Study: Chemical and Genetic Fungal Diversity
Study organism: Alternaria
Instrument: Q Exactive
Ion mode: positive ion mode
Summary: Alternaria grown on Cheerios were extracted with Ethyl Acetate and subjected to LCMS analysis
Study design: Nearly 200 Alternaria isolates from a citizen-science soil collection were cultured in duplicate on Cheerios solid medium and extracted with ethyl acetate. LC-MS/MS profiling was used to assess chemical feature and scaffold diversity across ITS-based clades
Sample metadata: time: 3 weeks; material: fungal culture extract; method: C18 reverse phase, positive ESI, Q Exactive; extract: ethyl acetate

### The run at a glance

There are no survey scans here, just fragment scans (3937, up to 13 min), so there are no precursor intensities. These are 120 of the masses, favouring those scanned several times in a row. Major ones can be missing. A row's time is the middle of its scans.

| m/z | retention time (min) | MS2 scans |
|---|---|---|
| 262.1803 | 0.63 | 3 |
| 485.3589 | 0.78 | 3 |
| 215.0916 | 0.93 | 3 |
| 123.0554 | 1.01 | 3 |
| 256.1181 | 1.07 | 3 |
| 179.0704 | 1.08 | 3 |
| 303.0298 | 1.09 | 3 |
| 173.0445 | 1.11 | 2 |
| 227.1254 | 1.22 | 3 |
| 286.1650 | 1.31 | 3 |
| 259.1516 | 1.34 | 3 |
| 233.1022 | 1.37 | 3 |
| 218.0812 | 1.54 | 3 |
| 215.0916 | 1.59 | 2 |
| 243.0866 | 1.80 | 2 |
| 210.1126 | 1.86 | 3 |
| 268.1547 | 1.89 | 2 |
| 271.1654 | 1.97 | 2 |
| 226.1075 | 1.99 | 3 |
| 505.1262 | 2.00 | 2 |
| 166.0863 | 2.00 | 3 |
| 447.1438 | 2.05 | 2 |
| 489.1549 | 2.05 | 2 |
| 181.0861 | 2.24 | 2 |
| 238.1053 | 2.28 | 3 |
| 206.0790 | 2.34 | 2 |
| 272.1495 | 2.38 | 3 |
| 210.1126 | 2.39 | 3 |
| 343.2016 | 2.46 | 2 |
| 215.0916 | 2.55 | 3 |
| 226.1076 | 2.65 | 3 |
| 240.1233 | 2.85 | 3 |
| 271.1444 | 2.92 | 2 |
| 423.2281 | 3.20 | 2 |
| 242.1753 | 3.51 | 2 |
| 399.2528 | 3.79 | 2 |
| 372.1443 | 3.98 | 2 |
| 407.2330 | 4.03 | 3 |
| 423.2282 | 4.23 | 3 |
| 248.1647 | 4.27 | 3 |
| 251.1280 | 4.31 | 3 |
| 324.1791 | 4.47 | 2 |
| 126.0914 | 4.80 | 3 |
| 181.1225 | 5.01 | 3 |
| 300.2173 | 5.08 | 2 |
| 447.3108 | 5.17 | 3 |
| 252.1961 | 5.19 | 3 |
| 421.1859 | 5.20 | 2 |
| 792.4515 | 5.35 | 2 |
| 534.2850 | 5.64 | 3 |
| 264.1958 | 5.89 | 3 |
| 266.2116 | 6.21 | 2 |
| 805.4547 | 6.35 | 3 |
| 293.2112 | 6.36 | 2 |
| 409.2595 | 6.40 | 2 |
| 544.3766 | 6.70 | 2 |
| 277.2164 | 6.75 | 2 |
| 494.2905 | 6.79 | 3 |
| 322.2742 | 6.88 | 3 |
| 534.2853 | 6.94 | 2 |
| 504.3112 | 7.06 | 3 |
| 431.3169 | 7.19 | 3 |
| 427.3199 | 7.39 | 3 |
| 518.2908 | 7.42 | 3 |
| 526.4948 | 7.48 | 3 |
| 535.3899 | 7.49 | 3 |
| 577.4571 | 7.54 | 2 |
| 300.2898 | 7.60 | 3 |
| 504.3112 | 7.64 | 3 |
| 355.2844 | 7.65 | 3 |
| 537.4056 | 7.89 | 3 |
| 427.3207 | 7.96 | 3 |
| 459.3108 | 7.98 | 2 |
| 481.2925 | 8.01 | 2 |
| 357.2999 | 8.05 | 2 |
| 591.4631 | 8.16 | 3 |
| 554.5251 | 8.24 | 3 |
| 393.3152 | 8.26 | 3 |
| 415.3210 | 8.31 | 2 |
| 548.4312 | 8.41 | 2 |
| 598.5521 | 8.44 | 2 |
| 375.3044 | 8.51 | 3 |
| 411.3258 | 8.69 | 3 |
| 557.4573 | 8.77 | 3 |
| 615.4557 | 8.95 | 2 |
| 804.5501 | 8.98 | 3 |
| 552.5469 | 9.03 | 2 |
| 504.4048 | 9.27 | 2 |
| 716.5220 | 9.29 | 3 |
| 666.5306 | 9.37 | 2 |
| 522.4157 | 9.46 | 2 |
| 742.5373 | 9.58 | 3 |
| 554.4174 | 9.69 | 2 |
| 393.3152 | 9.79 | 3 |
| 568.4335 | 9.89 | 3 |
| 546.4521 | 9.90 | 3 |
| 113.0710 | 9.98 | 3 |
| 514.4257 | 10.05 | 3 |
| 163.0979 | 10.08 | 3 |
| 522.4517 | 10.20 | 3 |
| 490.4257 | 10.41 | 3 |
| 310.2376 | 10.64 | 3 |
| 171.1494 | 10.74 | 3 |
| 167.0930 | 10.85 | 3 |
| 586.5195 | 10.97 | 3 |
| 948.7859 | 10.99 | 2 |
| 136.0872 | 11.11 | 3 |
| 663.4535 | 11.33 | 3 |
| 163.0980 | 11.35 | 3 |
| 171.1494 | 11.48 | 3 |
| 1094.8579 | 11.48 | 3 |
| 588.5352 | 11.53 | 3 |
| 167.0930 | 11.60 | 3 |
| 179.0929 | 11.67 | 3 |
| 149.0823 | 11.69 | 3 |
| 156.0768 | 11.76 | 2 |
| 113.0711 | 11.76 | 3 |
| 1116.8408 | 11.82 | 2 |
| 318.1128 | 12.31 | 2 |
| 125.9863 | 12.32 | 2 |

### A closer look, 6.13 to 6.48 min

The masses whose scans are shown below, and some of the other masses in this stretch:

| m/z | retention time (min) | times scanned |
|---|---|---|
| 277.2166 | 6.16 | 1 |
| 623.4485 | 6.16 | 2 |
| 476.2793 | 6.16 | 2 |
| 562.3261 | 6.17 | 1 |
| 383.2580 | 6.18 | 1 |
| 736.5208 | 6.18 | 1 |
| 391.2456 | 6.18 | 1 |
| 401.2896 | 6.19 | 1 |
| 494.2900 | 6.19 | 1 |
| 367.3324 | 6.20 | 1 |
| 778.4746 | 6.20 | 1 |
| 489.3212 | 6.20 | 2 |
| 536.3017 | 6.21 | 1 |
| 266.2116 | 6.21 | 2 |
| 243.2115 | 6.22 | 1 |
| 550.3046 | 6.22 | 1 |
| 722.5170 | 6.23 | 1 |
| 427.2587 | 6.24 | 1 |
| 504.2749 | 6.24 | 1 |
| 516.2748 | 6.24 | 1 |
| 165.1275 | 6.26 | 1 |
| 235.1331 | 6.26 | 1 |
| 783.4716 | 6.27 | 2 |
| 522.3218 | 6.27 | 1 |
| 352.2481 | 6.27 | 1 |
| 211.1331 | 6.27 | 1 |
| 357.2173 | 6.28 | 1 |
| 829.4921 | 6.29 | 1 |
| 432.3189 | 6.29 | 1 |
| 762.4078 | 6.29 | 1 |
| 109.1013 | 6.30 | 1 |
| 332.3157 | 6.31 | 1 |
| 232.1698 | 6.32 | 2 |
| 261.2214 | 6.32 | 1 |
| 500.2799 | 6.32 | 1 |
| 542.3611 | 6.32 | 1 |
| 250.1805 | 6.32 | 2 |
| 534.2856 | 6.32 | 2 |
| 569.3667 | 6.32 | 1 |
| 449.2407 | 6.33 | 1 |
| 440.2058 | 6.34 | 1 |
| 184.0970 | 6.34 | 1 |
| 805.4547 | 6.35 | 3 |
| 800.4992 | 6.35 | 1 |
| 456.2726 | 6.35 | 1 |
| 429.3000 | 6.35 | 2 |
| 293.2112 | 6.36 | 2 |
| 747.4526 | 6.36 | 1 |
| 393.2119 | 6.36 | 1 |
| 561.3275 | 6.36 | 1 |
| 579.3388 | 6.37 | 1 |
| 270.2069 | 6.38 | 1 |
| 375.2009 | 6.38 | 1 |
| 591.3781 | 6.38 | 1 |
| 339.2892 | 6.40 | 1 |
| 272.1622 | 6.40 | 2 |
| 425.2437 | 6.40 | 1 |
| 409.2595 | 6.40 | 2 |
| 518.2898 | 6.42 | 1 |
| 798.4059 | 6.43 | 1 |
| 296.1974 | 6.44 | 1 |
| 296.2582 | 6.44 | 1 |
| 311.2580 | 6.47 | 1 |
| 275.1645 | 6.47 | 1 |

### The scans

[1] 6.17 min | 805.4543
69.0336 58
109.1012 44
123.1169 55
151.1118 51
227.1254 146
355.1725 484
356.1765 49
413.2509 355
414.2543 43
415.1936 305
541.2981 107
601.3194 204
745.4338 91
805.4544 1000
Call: Precursor loses C2H4O2 to 745.4338. Small ions: 151.1118 C10H15O+, 123.1169 C9H15+, 109.1012 C8H13+, 69.0336 C4H5O+. No confident formula. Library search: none.

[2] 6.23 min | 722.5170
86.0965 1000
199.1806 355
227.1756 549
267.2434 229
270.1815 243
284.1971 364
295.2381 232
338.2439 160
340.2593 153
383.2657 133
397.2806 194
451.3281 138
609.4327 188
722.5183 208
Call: C37H68N7O7+; most likely C37H67N7O7 as [M+H]+. No structure assigned. Estimated probability 0.97. Class: Carboxylic acids and derivatives.
Peak formulas, by exact mass:
  86.0965 = C5H12N+
  199.1806 = C11H23N2O+
  227.1756 = C12H23N2O2+
  267.2434 = C16H31N2O+
  270.1815 = C13H24N3O3+
  284.1971 = C14H26N3O3+
  295.2381 = C17H31N2O2+
  338.2439 = C18H32N3O3+
  340.2593 = C18H34N3O3+
  383.2657 = C19H35N4O4+
  397.2806 = C20H37N4O4+
  451.3281 = C24H43N4O4+
  609.4327 = C31H57N6O6+ (loss of C6H11NO)
  722.5183 = C37H68N7O7+ precursor

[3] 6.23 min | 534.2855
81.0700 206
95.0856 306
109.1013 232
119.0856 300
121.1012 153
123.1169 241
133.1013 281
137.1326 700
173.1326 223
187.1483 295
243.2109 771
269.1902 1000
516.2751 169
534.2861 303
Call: Ion formula C32H40NO6+; adduct and structure open. Estimated probability 0.94.
Peak formulas, by exact mass:
  81.0700 = C6H9+
  95.0856 = C7H11+
  109.1013 = C8H13+
  119.0856 = C9H11+
  121.1012 = C9H13+
  123.1169 = C9H15+
  133.1013 = C10H13+
  137.1326 = C10H17+
  173.1326 = C13H17+
  187.1483 = C14H19+
  243.2109 = C18H27+
  269.1902 = C19H25O+
  516.2751 = C32H38NO5+ (loss of H2O)
  534.2861 = C32H40NO6+ precursor

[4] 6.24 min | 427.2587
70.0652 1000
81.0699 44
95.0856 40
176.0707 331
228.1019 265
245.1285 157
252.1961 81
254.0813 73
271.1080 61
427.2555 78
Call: C25H35N2O4+; most likely C25H34N2O4 as [M+H]+. No structure assigned. Estimated probability 0.78.
Peak formulas, by exact mass:
  70.0652 = C4H8N+
  81.0699 = C6H9+
  176.0707 = C10H10NO2+
  228.1019 = C14H14NO2+ (loss of C11H21NO2)
  245.1285 = C14H17N2O2+ (loss of C11H18O2)
  252.1961 = C15H26NO2+ (loss of C10H9NO2)
  254.0813 = C15H12NO3+ (loss of C10H23NO)
  271.1080 = C15H15N2O3+ (loss of C10H20O)
  427.2555 = C25H35N2O4+ precursor

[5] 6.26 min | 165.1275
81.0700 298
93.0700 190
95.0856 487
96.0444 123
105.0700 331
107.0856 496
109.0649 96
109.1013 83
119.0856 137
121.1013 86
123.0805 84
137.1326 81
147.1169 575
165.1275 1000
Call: Ion formula C11H17O+; adduct and structure open. Estimated probability 1.00. Class: Organooxygen compounds.
Peak formulas, by exact mass:
  81.0700 = C6H9+ (loss of C5H8O)
  93.0700 = C7H9+ (loss of C4H8O)
  95.0856 = C7H11+ (loss of C4H6O)
  105.0700 = C8H9+ (loss of C3H8O)
  107.0856 = C8H11+ (loss of C3H6O)
  109.0649 = C7H9O+ (loss of C4H8)
  109.1013 = C8H13+ (loss of C3H4O)
  119.0856 = C9H11+ (loss of C2H6O)
  121.1013 = C9H13+ (loss of C2H4O)
  123.0805 = C8H11O+ (loss of C3H6)
  137.1326 = C10H17+ (loss of CO)
  147.1169 = C11H15+ (loss of H2O)
  165.1275 = C11H17O+ precursor

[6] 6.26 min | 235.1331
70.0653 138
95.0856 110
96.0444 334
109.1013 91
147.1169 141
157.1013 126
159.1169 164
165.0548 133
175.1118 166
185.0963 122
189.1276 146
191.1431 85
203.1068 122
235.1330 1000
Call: Precursor loses CH4O to 203.1068, CO2 to 191.1431, CH2O2 to 189.1276, C2H4O2 to 175.1118. Small ions: 159.1169 C12H15+, 157.1013 C12H13+, 147.1169 C11H15+, 109.1013 C8H13+, 95.0856 C7H11+, 70.0653 C4H8N+. No confident formula. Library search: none.

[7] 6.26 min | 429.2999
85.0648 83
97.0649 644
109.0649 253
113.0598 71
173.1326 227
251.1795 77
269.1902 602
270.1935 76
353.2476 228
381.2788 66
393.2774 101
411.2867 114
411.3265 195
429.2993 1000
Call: Ion formula C27H41O4+; adduct and structure open. Estimated probability 1.00. Class: Steroids and steroid derivatives.
Peak formulas, by exact mass:
  85.0648 = C5H9O+
  97.0649 = C6H9O+
  109.0649 = C7H9O+
  113.0598 = C6H9O2+
  173.1326 = C13H17+
  251.1795 = C19H23+ (loss of C8H18O4)
  269.1902 = C19H25O+ (loss of C8H16O3)
  353.2476 = C24H33O2+ (loss of C3H8O2)
  381.2788 = C26H37O2+ (loss of CH4O2)
  429.2993 = C27H41O4+ precursor

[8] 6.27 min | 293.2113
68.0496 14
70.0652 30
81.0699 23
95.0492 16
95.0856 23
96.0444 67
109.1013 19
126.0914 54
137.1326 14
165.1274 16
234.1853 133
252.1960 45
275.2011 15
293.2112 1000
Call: Precursor loses H2O to 275.2011. Small ions: 165.1274 C11H17O+, 137.1326 C10H17+, 109.1013 C8H13+, 95.0856 C7H11+, 95.0492 C6H7O+, 81.0699 C6H9+, 70.0652 C4H8N+, 68.0496 C4H6N+. No confident formula. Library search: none.

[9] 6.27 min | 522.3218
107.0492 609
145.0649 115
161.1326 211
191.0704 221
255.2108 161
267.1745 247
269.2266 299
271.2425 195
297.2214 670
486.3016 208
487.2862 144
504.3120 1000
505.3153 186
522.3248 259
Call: Ion formula C32H44NO5+; adduct and structure open. Estimated probability 0.99.
Peak formulas, by exact mass:
  107.0492 = C7H7O+
  145.0649 = C10H9O+
  161.1326 = C12H17+
  191.0704 = C11H11O3+
  255.2108 = C19H27+
  267.1745 = C19H23O+
  269.2266 = C20H29+
  271.2425 = C20H31+
  297.2214 = C21H29O+
  486.3016 = C32H40NO3+ (loss of 2 H2O)
  487.2862 = C32H39O4+ (loss of H2O + NH3)
  504.3120 = C32H42NO4+ (loss of H2O)
  522.3248 = C32H44NO5+ precursor

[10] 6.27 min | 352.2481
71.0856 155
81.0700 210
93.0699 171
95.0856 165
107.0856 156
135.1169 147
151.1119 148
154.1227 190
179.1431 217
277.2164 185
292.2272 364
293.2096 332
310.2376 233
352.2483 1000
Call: Ion formula C20H34NO4+; adduct and structure open. Estimated probability 0.99.
Peak formulas, by exact mass:
  71.0856 = C5H11+
  81.0700 = C6H9+
  93.0699 = C7H9+
  95.0856 = C7H11+
  107.0856 = C8H11+
  135.1169 = C10H15+
  151.1119 = C10H15O+
  154.1227 = C9H16NO+ (loss of C11H18O3)
  179.1431 = C12H19O+ (loss of C8H15NO3)
  277.2164 = C18H29O2+ (loss of C2H5NO2)
  292.2272 = C18H30NO2+ (loss of C2H4O2)
  310.2376 = C18H32NO3+ (loss of C2H2O)
  352.2483 = C20H34NO4+ precursor

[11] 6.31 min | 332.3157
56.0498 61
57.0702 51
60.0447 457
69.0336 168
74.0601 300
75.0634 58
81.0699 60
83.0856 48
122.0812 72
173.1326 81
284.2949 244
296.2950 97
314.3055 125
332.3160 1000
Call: Ion formula C19H42NO3+; adduct and structure open. Estimated probability 1.00.
Peak formulas, by exact mass:
  56.0498 = C3H6N+
  57.0702 = C4H9+
  60.0447 = C2H6NO+
  69.0336 = C4H5O+
  74.0601 = C3H8NO+
  81.0699 = C6H9+
  83.0856 = C6H11+
  122.0812 = C4H12NO3+
  284.2949 = C18H38NO+ (loss of CH4O2)
  296.2950 = C19H38NO+ (loss of 2 H2O)
  314.3055 = C19H40NO2+ (loss of H2O)
  332.3160 = C19H42NO3+ precursor

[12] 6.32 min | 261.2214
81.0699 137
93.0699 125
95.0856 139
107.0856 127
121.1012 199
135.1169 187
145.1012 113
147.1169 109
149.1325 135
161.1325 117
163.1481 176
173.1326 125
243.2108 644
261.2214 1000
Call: Ion formula C18H29O+; adduct and structure open. May be an in-source fragment. Estimated probability 1.00.
Peak formulas, by exact mass:
  81.0699 = C6H9+ (loss of C12H20O)
  93.0699 = C7H9+ (loss of C11H20O)
  95.0856 = C7H11+ (loss of C11H18O)
  107.0856 = C8H11+ (loss of C10H18O)
  121.1012 = C9H13+ (loss of C9H16O)
  135.1169 = C10H15+ (loss of C8H14O)
  145.1012 = C11H13+ (loss of C7H16O)
  147.1169 = C11H15+ (loss of C7H14O)
  149.1325 = C11H17+ (loss of C7H12O)
  161.1325 = C12H17+ (loss of C6H12O)
  163.1481 = C12H19+ (loss of C6H10O)
  173.1326 = C13H17+ (loss of C5H12O)
  243.2108 = C18H27+ (loss of H2O)
  261.2214 = C18H29O+ precursor

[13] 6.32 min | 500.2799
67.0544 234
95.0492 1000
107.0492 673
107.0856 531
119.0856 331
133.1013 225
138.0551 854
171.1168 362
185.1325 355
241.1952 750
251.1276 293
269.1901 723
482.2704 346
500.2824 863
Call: Ion formula C32H38NO4+; adduct and structure open. Estimated probability 0.95.
Peak formulas, by exact mass:
  67.0544 = C5H7+
  95.0492 = C6H7O+
  107.0492 = C7H7O+
  107.0856 = C8H11+
  119.0856 = C9H11+
  133.1013 = C10H13+
  138.0551 = C7H8NO2+
  171.1168 = C13H15+
  185.1325 = C14H17+
  241.1952 = C18H25+
  251.1276 = C14H19O4+
  269.1901 = C19H25O+
  482.2704 = C32H36NO3+ (loss of H2O)
  500.2824 = C32H38NO4+ precursor

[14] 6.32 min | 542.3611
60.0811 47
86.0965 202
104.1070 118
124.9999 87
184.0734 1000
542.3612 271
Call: Ion formula C29H53NO6P+; adduct and structure open. Estimated probability 0.99.
Peak formulas, by exact mass:
  60.0811 = C3H10N+
  86.0965 = C5H12N+
  104.1070 = C5H14NO+
  124.9999 = C2H6O4P+
  184.0734 = C5H15NO4P+
  542.3612 = C29H53NO6P+ precursor
Structure candidates for C29H53NO6P [M]+, most likely first:
  CCCCCC=CCC=CCC=CCC=CCCCC(=O)OC(CC)COP(=O)(O)OCC[N+](C)(C)C (0.10)
  CC(CCC(=O)O)C1CCC2C3CCC4CC(OP(=O)(O)OCC[N+](C)(C)C)CCC4(C)C3CCC12C (0.04)
  other (0.86)

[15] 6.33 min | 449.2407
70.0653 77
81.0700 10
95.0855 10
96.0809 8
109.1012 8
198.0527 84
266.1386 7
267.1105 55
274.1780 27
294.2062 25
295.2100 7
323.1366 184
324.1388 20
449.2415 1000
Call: Ion formula probably C25H34N2NaO4+. Another ion of the same compound would help confirm this. Estimated probability 0.52.
Peak formulas, by exact mass:
  70.0653 = C4H8N+
  81.0700 = C6H9+
  95.0855 = C7H11+
  96.0809 = C6H10N+
  109.1012 = C8H13+
  198.0527 = C10H9NNaO2+
  267.1105 = C14H16N2NaO2+ (loss of C11H18O2)
  274.1780 = C15H25NNaO2+ (loss of C10H9NO2)
  294.2062 = C17H28NO3+ (loss of C8H6NNaO)
  323.1366 = C17H20N2NaO3+ (loss of C8H14O)
  449.2415 = C25H34N2NaO4+ precursor

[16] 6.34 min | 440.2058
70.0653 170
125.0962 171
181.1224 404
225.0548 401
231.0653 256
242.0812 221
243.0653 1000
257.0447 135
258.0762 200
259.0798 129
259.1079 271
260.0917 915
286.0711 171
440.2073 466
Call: Tentative formulas, best first: C25H30NO6+, score 0.77; C17H34N3O8S+, score 0.10. The first would be C25H29NO6 as [M+H]+. Under C25H30NO6+: fragment formulas: 286.0711 C15H12NO5+, 260.0917 C14H14NO4+, 258.0762 C14H12NO4+, 257.0447 C14H9O5+, 243.0653 C14H11O4+, 242.0812 C14H12NO3+, 231.0653 C13H11O4+, 225.0548 C14H9O3+, 181.1224 C11H17O2+, 125.0962 C8H13O+, 70.0653 C4H8N+. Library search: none.

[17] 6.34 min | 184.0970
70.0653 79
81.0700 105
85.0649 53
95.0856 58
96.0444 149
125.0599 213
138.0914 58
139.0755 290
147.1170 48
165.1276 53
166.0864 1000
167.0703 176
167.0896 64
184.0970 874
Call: C9H14NO3+; most likely C9H13NO3 as [M+H]+. No structure assigned. Estimated probability 0.79.
Peak formulas, by exact mass:
  70.0653 = C4H8N+ (loss of C5H6O3)
  81.0700 = C6H9+ (loss of C3H5NO3)
  85.0649 = C5H9O+ (loss of C4H5NO2)
  95.0856 = C7H11+ (loss of C2H3NO3)
  96.0444 = C5H6NO+ (loss of C4H8O2)
  125.0599 = C7H9O2+ (loss of C2H5NO)
  138.0914 = C8H12NO+ (loss of CH2O2)
  139.0755 = C8H11O2+ (loss of CH3NO)
  166.0864 = C9H12NO2+ (loss of H2O)
  167.0703 = C9H11O3+ (loss of NH3)
  184.0970 = C9H14NO3+ precursor
Structure candidates for C9H13NO3 [M+H]+, most likely first:
  3-Aipta, CC(=O)C1=C(O)C(C(C)C)NC1=O (0.16)
  other (0.84)

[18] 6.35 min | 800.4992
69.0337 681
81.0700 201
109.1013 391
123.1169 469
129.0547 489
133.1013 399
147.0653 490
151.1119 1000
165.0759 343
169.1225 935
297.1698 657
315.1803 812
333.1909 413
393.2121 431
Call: Small ions: 169.1225 C10H17O2+, 165.0759 C6H13O5+, 151.1119 C10H15O+, 147.0653 C6H11O4+, 133.1013 C10H13+, 129.0547 C6H9O3+, 123.1169 C9H15+, 109.1013 C8H13+, 81.0700 C6H9+, 69.0337 C4H5O+. No confident formula. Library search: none.

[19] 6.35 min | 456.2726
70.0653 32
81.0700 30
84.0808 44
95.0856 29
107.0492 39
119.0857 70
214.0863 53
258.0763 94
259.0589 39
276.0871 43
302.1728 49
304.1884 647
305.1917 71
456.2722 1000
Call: Ion formula probably C25H39NNaO5+. Another ion of the same compound would help confirm this. Estimated probability 0.85.
Peak formulas, by exact mass:
  70.0653 = C4H8N+
  81.0700 = C6H9+
  84.0808 = C5H10N+
  95.0856 = C7H11+
  107.0492 = C7H7O+
  119.0857 = C9H11+
  214.0863 = C13H12NO2+
  302.1728 = C16H25NNaO3+ (loss of C9H14O2)
  304.1884 = C16H27NNaO3+ (loss of C9H12O2)
  456.2722 = C25H39NNaO5+ precursor

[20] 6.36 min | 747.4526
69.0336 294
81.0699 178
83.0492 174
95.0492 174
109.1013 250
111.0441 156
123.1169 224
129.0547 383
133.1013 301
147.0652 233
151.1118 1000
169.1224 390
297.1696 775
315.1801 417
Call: Ion formula C38H67O14+; adduct and structure open. Estimated probability 0.98.
Peak formulas, by exact mass:
  69.0336 = C4H5O+
  81.0699 = C6H9+
  83.0492 = C5H7O+
  95.0492 = C6H7O+
  109.1013 = C8H13+
  111.0441 = C6H7O2+
  123.1169 = C9H15+
  129.0547 = C6H9O3+
  133.1013 = C10H13+
  147.0652 = C6H11O4+
  151.1118 = C10H15O+
  169.1224 = C10H17O2+
  297.1696 = C16H25O5+
  315.1801 = C16H27O6+

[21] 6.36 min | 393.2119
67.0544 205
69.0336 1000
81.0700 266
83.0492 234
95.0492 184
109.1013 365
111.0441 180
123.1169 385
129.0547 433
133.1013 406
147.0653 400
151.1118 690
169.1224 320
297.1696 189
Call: C18H33O9+; most likely C18H32O9 as [M+H]+. No structure assigned. Estimated probability 0.90.
Peak formulas, by exact mass:
  67.0544 = C5H7+
  69.0336 = C4H5O+
  81.0700 = C6H9+
  83.0492 = C5H7O+
  95.0492 = C6H7O+
  109.1013 = C8H13+
  111.0441 = C6H7O2+
  123.1169 = C9H15+
  129.0547 = C6H9O3+
  133.1013 = C10H13+
  147.0653 = C6H11O4+
  151.1118 = C10H15O+
  169.1224 = C10H17O2+
  297.1696 = C16H25O5+

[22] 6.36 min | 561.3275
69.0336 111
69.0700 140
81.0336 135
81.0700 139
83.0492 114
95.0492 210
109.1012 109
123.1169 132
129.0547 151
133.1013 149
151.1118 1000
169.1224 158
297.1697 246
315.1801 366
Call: Tentative formulas, best first: C28H49O11+, score 0.84. The first would be C28H48O11 as [M+H]+. Under C28H49O11+: assigned product ions: 315.1801 C16H27O6+, 297.1697 C16H25O5+, 169.1224 C10H17O2+, 151.1118 C10H15O+, 133.1013 C10H13+, 129.0547 C6H9O3+, 123.1169 C9H15+, 109.1012 C8H13+, 95.0492 C6H7O+, 83.0492 C5H7O+, 81.0700 C6H9+, 81.0336 C5H5O+, 69.0700 C5H9+, 69.0336 C4H5O+. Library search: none.

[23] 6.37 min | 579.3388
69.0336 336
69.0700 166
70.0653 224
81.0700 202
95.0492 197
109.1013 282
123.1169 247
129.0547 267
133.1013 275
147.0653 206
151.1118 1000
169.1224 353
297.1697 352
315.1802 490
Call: Tentative formulas, best first: C29H47N4O8+, score 0.65. The first would be C29H46N4O8 as [M+H]+. Under C29H47N4O8+: assigned product ions: 315.1802 C16H27O6+, 297.1697 C16H25O5+, 169.1224 C10H17O2+, 151.1118 C10H15O+, 147.0653 C6H11O4+, 133.1013 C10H13+, 129.0547 C6H9O3+, 123.1169 C9H15+, 109.1013 C8H13+, 95.0492 C6H7O+, 81.0700 C6H9+, 70.0653 C4H8N+, 69.0700 C5H9+, 69.0336 C4H5O+. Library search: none.

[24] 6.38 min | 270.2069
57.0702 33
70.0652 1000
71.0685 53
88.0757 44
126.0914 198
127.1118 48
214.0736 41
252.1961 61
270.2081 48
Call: C15H28NO3+; most likely C15H27NO3 as [M+H]+. No structure assigned. Estimated probability 0.87.
Peak formulas, by exact mass:
  70.0652 = C4H8N+
  88.0757 = C4H10NO+ (loss of C11H18O2)
  126.0914 = C7H12NO+ (loss of C8H16O2)
  127.1118 = C8H15O+ (loss of C7H13NO2)
  252.1961 = C15H26NO2+ (loss of H2O)
  270.2081 = C15H28NO3+ precursor

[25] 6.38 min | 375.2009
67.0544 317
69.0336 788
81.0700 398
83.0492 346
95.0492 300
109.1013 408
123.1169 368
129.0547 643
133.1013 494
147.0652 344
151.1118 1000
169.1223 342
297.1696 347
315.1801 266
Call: Appears at about the same time as scan 21, and together they fit one molecule, C18H32O9, as [M+H]+ there and [M+H-H2O]+ here. The ion is then C18H31O8+.
Peak formulas, by exact mass:
  67.0544 = C5H7+
  69.0336 = C4H5O+
  81.0700 = C6H9+
  83.0492 = C5H7O+
  95.0492 = C6H7O+
  109.1013 = C8H13+
  123.1169 = C9H15+
  129.0547 = C6H9O3+
  133.1013 = C10H13+
  147.0652 = C6H11O4+
  151.1118 = C10H15O+
  169.1223 = C10H17O2+
  297.1696 = C16H25O5+ (loss of C2H6O3)
  315.1801 = C16H27O6+ (loss of C2H4O2)

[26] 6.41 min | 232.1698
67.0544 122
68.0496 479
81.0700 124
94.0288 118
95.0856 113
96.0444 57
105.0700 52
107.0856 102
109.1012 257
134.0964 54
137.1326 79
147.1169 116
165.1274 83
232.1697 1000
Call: Ion formula C15H22NO+; adduct and structure open. Estimated probability 0.99.
Peak formulas, by exact mass:
  67.0544 = C5H7+ (loss of C10H15NO)
  68.0496 = C4H6N+ (loss of C11H16O)
  81.0700 = C6H9+ (loss of C9H13NO)
  94.0288 = C5H4NO+ (loss of C10H18)
  95.0856 = C7H11+ (loss of C8H11NO)
  96.0444 = C5H6NO+ (loss of C10H16)
  105.0700 = C8H9+ (loss of C7H13NO)
  107.0856 = C8H11+ (loss of C7H11NO)
  109.1012 = C8H13+ (loss of C7H9NO)
  134.0964 = C9H12N+ (loss of C6H10O)
  137.1326 = C10H17+ (loss of C5H5NO)
  147.1169 = C11H15+ (loss of C4H7NO)
  165.1274 = C11H17O+ (loss of C4H5N)
  232.1697 = C15H22NO+ precursor

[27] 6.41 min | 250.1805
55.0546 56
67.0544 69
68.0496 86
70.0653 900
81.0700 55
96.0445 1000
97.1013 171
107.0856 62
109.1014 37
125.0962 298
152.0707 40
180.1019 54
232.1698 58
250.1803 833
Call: Ion formula C15H24NO2+; adduct and structure open. Estimated probability 1.00. Class: Organooxygen compounds.
Peak formulas, by exact mass:
  55.0546 = C4H7+ (loss of C11H17NO2)
  67.0544 = C5H7+ (loss of C10H17NO2)
  68.0496 = C4H6N+ (loss of C11H18O2)
  70.0653 = C4H8N+ (loss of C11H16O2)
  81.0700 = C6H9+ (loss of C9H15NO2)
  96.0445 = C5H6NO+ (loss of C10H18O)
  97.1013 = C7H13+ (loss of C8H11NO2)
  107.0856 = C8H11+ (loss of C7H13NO2)
  125.0962 = C8H13O+ (loss of C7H11NO)
  180.1019 = C10H14NO2+ (loss of C5H10)
  232.1698 = C15H22NO+ (loss of H2O)
  250.1803 = C15H24NO2+ precursor

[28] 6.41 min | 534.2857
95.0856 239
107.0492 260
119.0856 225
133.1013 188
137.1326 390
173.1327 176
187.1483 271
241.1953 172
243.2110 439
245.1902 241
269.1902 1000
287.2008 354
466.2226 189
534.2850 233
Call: Ion formula C32H40NO6+; adduct and structure open. Estimated probability 0.94.
Peak formulas, by exact mass:
  95.0856 = C7H11+
  107.0492 = C7H7O+
  119.0856 = C9H11+
  133.1013 = C10H13+
  137.1326 = C10H17+
  173.1327 = C13H17+
  187.1483 = C14H19+
  241.1953 = C18H25+
  243.2110 = C18H27+
  245.1902 = C17H25O+
  269.1902 = C19H25O+
  287.2008 = C19H27O2+
  466.2226 = C27H32NO6+ (loss of C5H8)
  534.2850 = C32H40NO6+ precursor

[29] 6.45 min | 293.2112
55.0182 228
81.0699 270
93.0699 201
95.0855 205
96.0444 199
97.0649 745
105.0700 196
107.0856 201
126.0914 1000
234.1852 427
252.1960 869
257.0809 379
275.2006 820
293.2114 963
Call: Precursor loses H2O to 275.2006. Small ions: 107.0856 C8H11+, 105.0700 C8H9+, 97.0649 C6H9O+, 95.0855 C7H11+, 93.0699 C7H9+, 81.0699 C6H9+, 55.0182 C3H3O+. No confident formula. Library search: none.

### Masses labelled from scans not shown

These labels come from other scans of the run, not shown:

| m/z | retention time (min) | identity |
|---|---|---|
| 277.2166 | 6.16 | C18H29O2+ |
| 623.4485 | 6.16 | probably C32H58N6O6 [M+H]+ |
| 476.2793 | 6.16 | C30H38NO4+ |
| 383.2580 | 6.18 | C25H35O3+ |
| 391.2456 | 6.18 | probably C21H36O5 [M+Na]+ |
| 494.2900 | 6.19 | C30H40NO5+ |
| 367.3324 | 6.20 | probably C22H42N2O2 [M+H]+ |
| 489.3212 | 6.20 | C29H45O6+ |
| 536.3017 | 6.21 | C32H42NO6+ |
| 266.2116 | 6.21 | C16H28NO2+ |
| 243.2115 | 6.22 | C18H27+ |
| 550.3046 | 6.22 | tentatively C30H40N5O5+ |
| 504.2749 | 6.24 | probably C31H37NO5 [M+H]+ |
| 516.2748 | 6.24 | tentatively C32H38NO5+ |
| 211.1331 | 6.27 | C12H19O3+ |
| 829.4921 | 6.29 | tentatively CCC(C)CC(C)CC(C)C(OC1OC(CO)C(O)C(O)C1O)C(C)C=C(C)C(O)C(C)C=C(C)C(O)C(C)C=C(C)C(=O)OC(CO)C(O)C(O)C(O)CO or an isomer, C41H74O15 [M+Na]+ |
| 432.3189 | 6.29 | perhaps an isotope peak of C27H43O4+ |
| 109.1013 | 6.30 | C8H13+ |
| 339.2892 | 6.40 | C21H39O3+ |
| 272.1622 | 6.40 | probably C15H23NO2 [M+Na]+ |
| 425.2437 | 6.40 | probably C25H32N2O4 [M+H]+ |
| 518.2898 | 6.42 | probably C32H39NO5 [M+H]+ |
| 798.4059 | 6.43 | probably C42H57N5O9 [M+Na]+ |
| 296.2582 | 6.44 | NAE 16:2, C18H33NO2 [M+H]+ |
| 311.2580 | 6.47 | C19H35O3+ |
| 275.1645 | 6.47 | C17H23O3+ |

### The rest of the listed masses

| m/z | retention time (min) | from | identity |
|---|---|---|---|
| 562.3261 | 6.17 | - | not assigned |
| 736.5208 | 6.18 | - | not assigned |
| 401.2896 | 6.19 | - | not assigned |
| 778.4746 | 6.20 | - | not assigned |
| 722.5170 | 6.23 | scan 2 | probably C37H67N7O7 [M+H]+ |
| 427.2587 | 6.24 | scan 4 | probably C25H34N2O4 [M+H]+ |
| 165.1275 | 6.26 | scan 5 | C11H17O+ |
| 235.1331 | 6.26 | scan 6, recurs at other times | not assigned (perhaps background, or a peak's tail) |
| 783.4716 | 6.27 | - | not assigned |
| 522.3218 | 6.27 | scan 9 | C32H44NO5+ |
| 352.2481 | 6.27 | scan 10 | C20H34NO4+ |
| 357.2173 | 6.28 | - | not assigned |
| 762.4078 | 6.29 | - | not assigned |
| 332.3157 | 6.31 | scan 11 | C19H42NO3+ |
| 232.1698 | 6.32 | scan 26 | C15H22NO+ |
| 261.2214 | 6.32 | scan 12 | C18H29O+ |
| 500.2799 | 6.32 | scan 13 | C32H38NO4+ |
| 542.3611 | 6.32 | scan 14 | C29H53NO6P+ |
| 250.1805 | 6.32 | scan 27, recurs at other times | C15H24NO2+ (perhaps background, or a peak's tail) |
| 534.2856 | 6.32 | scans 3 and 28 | C32H40NO6+ |
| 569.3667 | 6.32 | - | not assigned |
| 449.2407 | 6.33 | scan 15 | tentatively C25H34N2NaO4+ |
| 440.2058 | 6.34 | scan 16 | not assigned |
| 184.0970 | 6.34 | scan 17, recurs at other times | probably C9H13NO3 [M+H]+ (perhaps background, or a peak's tail) |
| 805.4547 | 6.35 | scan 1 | not assigned |
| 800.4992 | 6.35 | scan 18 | not assigned |
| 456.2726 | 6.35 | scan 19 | tentatively C25H39NNaO5+ |
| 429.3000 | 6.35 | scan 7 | C27H41O4+ |
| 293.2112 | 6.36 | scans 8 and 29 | not assigned |
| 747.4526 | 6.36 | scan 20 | C38H67O14+ |
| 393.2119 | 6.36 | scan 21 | probably C18H32O9 [M+H]+ |
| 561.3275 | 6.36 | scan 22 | not assigned |
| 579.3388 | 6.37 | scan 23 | not assigned |
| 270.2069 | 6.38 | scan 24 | probably C15H27NO3 [M+H]+ |
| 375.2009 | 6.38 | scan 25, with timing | probably [M+H-H2O]+ of the molecule that gives 393.2119 (C18H32O9) |
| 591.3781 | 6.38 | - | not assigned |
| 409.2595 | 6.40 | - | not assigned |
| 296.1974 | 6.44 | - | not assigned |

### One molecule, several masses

- At 6.36 min, 2 masses probably come from one molecule, C18H32O9: 393.2119 [M+H]+ and 375.2009 [M+H-H2O]+.